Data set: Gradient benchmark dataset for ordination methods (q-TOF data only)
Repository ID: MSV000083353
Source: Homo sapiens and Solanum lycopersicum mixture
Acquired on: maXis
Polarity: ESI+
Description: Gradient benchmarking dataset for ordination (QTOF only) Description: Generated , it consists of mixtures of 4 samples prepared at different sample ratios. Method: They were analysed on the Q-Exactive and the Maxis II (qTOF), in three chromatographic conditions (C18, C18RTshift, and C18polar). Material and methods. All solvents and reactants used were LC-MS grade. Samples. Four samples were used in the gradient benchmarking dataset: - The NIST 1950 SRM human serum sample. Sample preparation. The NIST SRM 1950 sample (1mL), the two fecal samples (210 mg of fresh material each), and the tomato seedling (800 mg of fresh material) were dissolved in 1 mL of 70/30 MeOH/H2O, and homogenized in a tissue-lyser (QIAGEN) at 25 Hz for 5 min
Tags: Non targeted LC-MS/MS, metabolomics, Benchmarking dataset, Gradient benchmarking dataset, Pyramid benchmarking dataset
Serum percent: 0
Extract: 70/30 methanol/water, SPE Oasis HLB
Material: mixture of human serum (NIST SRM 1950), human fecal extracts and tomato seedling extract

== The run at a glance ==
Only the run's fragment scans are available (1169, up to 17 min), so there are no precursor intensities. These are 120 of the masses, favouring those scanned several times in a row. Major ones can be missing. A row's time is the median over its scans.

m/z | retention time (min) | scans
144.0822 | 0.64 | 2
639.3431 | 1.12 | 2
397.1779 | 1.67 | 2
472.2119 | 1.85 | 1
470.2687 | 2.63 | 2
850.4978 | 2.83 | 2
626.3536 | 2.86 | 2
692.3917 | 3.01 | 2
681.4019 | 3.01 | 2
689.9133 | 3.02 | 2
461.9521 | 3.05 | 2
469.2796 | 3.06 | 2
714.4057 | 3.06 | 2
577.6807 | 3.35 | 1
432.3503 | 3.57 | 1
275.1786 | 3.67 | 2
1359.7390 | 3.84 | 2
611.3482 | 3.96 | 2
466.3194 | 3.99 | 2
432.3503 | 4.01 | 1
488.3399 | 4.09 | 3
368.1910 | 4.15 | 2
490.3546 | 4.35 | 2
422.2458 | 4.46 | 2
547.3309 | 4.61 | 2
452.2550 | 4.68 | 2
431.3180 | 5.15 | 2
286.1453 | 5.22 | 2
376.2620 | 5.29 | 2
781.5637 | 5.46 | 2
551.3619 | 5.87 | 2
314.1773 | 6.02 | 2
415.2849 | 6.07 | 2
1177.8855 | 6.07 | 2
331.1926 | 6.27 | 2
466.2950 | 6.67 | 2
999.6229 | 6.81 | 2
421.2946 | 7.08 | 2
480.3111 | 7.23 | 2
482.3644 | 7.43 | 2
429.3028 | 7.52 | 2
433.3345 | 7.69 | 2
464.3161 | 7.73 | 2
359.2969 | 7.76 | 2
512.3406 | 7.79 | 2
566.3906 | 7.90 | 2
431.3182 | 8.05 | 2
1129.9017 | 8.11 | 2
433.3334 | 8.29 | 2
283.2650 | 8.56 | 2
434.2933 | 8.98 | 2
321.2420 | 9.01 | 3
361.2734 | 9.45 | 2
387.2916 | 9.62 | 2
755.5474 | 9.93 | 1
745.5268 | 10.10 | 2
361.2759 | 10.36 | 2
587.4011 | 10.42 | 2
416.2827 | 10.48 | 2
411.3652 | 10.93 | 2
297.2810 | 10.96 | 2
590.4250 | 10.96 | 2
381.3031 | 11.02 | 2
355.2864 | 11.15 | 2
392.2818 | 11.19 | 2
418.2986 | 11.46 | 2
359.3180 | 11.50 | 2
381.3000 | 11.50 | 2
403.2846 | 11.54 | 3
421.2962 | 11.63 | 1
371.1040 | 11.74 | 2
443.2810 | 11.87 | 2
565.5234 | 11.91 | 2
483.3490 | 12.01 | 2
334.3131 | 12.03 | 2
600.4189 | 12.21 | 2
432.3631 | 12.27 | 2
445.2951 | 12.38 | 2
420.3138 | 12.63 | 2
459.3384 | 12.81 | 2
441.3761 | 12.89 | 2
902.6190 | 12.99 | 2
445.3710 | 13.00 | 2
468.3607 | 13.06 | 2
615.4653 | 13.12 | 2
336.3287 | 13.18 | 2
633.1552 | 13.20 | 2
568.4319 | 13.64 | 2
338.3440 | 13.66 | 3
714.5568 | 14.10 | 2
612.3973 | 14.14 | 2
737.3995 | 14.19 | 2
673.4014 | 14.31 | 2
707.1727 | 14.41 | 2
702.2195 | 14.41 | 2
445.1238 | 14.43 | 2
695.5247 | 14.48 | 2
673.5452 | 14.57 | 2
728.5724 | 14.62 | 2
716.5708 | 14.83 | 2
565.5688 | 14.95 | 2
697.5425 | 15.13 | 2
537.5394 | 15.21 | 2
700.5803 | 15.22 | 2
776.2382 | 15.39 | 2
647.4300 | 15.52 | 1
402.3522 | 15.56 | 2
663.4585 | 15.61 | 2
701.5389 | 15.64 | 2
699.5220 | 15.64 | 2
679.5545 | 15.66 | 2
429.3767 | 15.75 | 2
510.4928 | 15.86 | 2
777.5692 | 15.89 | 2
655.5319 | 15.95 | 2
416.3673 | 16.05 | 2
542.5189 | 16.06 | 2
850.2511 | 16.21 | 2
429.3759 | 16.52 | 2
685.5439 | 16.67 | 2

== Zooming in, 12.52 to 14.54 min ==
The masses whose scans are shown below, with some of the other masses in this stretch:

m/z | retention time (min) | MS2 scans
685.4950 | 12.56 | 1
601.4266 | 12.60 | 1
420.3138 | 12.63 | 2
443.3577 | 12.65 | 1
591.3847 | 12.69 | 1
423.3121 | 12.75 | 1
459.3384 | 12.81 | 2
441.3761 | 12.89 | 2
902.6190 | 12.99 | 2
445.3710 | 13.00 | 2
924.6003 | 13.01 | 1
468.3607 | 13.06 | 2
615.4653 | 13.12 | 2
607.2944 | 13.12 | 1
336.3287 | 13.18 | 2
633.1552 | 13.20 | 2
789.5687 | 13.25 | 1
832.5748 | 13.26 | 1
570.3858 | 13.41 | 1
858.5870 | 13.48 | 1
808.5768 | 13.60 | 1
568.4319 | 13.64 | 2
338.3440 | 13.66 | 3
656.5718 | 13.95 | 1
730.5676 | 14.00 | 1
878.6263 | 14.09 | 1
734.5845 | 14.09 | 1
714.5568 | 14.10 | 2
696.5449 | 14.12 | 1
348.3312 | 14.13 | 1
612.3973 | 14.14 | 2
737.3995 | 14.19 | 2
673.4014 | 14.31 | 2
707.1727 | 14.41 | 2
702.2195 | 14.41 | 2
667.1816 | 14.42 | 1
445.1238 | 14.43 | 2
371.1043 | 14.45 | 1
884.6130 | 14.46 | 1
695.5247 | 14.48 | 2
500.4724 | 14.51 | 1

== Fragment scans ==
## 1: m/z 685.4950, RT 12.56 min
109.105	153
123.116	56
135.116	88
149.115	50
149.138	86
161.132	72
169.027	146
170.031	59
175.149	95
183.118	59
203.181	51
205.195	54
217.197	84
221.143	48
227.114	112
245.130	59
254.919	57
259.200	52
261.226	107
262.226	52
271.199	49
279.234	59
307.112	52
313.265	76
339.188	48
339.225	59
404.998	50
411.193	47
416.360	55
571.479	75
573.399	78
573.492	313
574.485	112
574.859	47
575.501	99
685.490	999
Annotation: Fragments with one fitting formula: 161.132 C12H17+, 135.116 C10H15+, 123.116 C9H15+. Formula: undetermined. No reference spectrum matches.

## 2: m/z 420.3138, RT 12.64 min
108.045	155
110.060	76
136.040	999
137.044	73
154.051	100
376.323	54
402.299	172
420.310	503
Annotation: Ion formula C25H42NO4+; adduct and structure open.
Annotated peaks:
  108.045 C6H6NO+
  110.060 C6H8NO+
  136.040 C7H6NO2+
  154.051 C7H8NO3+
  376.323 C24H42NO2+ loss of CO2
  402.299 C25H40NO3+ loss of H2O
  420.310 precursor

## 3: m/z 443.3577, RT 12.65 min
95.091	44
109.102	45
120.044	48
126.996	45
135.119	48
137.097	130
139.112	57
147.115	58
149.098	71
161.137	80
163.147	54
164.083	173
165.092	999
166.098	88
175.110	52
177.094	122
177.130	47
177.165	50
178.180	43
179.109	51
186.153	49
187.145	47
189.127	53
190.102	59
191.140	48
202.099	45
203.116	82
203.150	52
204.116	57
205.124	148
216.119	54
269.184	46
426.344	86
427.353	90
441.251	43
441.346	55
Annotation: Fragments with one fitting formula: 139.112 C9H15O+, 137.097 C9H13O+. Formula: undetermined. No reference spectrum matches.

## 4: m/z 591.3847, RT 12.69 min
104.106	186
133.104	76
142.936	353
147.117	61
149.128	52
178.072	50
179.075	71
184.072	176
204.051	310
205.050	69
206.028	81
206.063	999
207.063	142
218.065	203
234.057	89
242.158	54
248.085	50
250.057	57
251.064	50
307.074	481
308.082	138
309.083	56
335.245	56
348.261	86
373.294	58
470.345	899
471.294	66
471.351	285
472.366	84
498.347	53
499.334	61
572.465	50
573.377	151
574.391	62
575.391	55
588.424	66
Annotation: Fragments with one fitting formula: 149.128 C6H17N2O2+, 147.117 C11H15+. Formula: undetermined. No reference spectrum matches.

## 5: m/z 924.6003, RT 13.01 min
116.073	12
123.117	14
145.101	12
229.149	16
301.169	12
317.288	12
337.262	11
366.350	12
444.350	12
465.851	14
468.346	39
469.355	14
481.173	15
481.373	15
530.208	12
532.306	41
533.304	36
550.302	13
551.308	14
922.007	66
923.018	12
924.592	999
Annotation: Fragments with one fitting formula: 145.101 C11H13+, 123.117 C9H15+. Formula: undetermined. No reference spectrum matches.

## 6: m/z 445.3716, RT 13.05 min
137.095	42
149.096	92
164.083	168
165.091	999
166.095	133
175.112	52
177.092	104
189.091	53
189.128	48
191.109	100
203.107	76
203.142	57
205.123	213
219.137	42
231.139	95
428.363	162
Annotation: Ion formula C29H49O3+; adduct and structure open.
Annotated peaks:
  149.096 C10H13O+
  164.083 C10H12O2+•
  165.091 C10H13O2+
  175.112 C12H15O+
  177.092 C11H13O2+
  189.091 C12H13O2+
  189.128 C13H17O+
  203.107 C13H15O2+
  203.142 C14H19O+
  205.123 C13H17O2+
  231.139 C15H19O2+
  428.363 C29H48O2+•

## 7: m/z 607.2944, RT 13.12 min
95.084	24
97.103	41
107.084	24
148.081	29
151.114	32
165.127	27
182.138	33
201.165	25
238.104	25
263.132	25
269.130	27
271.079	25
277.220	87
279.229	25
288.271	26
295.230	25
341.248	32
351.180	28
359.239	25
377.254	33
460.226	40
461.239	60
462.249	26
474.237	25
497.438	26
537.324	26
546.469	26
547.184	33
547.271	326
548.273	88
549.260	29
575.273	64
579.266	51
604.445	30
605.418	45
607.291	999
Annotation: Ion formula probably C36H39N4O5+. A better scan would help confirm this.

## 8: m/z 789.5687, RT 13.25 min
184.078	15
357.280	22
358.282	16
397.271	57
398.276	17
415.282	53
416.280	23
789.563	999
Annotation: Likely CC(CCC(=O)O)C1CCC2C3C(O)CC4CC(OC(=O)CCC(C)C5CCC6C7CCC8CC(O)CCC8(C)C7CC(O)C56C)CCC4(C)C3CCC12C or a close isomer (C48H78O7, [M+Na]+).
Ranked candidates for C48H78O7 [M+Na]+:
  CC(CCC(=O)O)C1CCC2C3C(O)CC4CC(OC(=O)CCC(C)C5CCC6C7CCC8CC(O)CCC8(C)C7CC(O)C56C)CCC4(C)C3CCC12C 17%
  CC(CCC(=O)OC1CCC2(C)C(CCC3C2CC(O)C2(C)C(C(C)CCC(=O)O)CCC32)C1)C1CCC2C3CCC4CC(O)CCC4(C)C3CC(O)C12C 10%
  CC(CCC(=O)OC1CCC2(C)C(C1)CC(O)C1C2CCC2(C)C(C(C)CCC(=O)O)CCC12)C1CCC2C3C(O)CC4CC(O)CCC4(C)C3CCC12C 7%
  CC(CCC(=O)OC1CC2CC(O)CCC2(C)C2CCC3(C)C(C(C)CCC(=O)O)CCC3C12)C1CCC2C3C(O)CC4CC(O)CCC4(C)C3CCC12C 4%
  CC(CCC(=O)OC1CCC2(C)C(CCC3C2CC(O)C2(C)C(C(C)CCC(=O)O)CCC32)C1)C1CCC2C3C(O)CC4CC(O)CCC4(C)C3CCC12C 3%
  none of these 59%
Annotated peaks:
  357.280 C24H37O2+
  397.271 C24H38NaO3+
  415.282 C24H40NaO4+
  789.563 precursor

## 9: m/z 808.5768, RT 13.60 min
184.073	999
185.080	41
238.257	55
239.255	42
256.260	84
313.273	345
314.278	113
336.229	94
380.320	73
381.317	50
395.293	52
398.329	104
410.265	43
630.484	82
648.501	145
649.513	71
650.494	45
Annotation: Ion formula probably C42H83NO11P+.
Annotated peaks:
  184.073 C5H15NO4P+
  313.273 C19H37O3+
  336.229 C16H35NO4P+
  381.317 C27H41O+
  398.329 C23H44NO4+
  630.484 C35H69NO6P+

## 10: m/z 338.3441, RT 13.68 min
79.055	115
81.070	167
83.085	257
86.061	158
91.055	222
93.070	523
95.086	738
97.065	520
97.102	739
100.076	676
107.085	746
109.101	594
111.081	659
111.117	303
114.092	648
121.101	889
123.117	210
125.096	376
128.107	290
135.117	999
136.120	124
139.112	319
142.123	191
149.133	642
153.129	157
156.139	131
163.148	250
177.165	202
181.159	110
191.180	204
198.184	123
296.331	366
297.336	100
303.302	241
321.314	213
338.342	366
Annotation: Ion formula C22H44NO+; adduct and structure open.
Annotated peaks:
  79.055 C6H7+
  81.070 C6H9+
  83.085 C6H11+
  86.061 C4H8NO+
  91.055 C7H7+
  93.070 C7H9+
  95.086 C7H11+
  97.065 C6H9O+
  97.102 C7H13+
  100.076 C5H10NO+
  107.085 C8H11+
  109.101 C8H13+
  111.081 C7H11O+
  111.117 C8H15+
  114.092 C6H12NO+
  121.101 C9H13+
  123.117 C9H15+
  125.096 C8H13O+
  128.107 C7H14NO+
  135.117 C10H15+
  139.112 C9H15O+
  142.123 C8H16NO+
  149.133 C11H17+
  156.139 C9H18NO+
  163.148 C12H19+
  177.165 C13H21+
  181.159 C12H21O+
  198.184 C12H24NO+
  296.331 C20H42N+ loss of C2H2O
  338.342 precursor

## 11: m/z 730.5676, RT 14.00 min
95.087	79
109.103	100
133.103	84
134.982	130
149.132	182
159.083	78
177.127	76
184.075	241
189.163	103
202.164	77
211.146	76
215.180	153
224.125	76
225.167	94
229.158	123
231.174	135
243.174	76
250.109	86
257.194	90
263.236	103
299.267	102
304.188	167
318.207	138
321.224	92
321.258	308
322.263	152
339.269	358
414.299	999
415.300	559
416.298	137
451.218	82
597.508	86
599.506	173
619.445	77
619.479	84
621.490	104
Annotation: Ion formula probably C44H76NO7+. A better scan would help confirm this.
Annotated peaks:
  149.132 C11H17+
  177.127 C12H17O+
  215.180 C16H23+
  229.158 C16H21O+
  231.174 C16H23O+
  243.174 C17H23O+
  250.109 C13H16NO4+
  263.236 C18H31O+
  318.207 C19H28NO3+
  321.258 C24H33+
  339.269 C24H35O+
  414.299 C26H40NO3+
  597.508 C36H69O6+
  599.506 C39H67O4+
  621.490 C41H65O4+

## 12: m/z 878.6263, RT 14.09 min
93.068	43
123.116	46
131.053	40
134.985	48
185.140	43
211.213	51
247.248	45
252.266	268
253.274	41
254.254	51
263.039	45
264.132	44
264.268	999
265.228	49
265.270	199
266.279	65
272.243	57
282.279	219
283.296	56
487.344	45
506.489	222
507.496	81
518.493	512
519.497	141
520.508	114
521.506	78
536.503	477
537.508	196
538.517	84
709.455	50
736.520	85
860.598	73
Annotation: A weak lead: Hex2Cer 34:1;O3, C46H87NO14, [M+H]+. A better scan would help confirm this.
Annotated peaks:
  123.116 C9H15+
  263.039 C9H11O9+
  264.268 C18H34N+
  282.279 C18H36NO+
  518.493 C34H64NO2+
  520.508 C34H66NO2+
  536.503 C34H66NO3+
  736.520 C38H74NO12+

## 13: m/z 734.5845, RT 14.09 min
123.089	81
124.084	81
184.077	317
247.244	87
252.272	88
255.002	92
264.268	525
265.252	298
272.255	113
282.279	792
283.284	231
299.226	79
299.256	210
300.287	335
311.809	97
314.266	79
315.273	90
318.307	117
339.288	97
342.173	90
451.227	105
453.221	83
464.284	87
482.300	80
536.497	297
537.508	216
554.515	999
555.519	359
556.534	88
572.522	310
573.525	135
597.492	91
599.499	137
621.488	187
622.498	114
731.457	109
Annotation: Precursor loses C6H12O6 to 554.515. Formula: undetermined. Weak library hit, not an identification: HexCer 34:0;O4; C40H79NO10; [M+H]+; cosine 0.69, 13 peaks.

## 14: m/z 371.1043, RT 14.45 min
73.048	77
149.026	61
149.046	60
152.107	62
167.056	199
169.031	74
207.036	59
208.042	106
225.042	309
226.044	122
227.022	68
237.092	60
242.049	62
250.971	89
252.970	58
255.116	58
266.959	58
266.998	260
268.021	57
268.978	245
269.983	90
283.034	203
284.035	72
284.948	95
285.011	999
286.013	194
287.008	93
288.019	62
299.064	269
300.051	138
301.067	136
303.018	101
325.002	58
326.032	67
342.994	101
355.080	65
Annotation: Reads as siloxane background ion.

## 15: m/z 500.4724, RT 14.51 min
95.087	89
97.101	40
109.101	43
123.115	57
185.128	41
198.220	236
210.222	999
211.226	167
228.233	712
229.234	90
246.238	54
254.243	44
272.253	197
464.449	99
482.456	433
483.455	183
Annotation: Probably Cer 30:0;O3, C30H61NO4, as [M+H]+.
Annotated peaks:
  97.101 C7H13+
  109.101 C8H13+
  210.222 C14H28N+
  228.233 C14H30NO+
  464.449 C30H58NO2+ loss of 2 H2O
  482.456 C30H60NO3+ loss of H2O

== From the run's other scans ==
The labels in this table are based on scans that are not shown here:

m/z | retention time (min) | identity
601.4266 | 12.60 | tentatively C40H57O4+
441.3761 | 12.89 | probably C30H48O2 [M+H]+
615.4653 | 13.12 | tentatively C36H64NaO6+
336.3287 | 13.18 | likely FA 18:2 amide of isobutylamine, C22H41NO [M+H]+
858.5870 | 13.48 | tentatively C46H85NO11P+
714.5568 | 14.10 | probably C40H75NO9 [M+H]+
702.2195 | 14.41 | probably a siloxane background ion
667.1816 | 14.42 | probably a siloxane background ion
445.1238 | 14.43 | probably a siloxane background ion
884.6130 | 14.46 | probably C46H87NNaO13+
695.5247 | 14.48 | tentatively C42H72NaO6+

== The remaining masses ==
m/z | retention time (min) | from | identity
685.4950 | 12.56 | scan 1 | unassigned
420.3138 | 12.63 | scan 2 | C25H42NO4+
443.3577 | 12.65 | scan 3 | unassigned
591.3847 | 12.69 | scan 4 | unassigned
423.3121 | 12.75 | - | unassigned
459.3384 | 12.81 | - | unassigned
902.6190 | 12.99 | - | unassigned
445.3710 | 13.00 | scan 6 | C29H49O3+
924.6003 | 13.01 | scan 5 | unassigned
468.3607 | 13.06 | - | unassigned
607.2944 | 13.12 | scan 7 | tentatively C36H39N4O5+
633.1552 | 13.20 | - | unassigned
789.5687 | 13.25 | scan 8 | likely CC(CCC(=O)O)C1CCC2C3C(O)CC4CC(OC(=O)CCC(C)C5CCC6C7CCC8CC(O)CCC8(C)C7CC(O)C56C)CCC4(C)C3CCC12C or an isomer, C48H78O7 [M+Na]+
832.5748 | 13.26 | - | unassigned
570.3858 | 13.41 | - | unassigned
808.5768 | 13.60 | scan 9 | tentatively C42H83NO11P+
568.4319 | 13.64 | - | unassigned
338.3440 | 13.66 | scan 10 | C22H44NO+
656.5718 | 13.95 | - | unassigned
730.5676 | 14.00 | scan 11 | tentatively C44H76NO7+
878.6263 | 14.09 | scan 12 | tentatively Hex2Cer 34:1;O3, C46H87NO14 [M+H]+
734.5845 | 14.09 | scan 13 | unassigned
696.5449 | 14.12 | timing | probably [M+H-H2O]+ of the molecule that gives 714.5568 (C40H75NO9)
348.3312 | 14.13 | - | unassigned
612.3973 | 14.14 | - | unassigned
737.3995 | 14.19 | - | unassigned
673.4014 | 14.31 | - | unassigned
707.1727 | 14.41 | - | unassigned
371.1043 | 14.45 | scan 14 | probably a siloxane background ion
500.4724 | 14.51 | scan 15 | likely Cer 30:0;O3, C30H61NO4 [M+H]+

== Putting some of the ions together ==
- At 14.10 min, 2 masses probably come from one molecule, C40H75NO9: 714.5568 [M+H]+ and 696.5449 [M+H-H2O]+.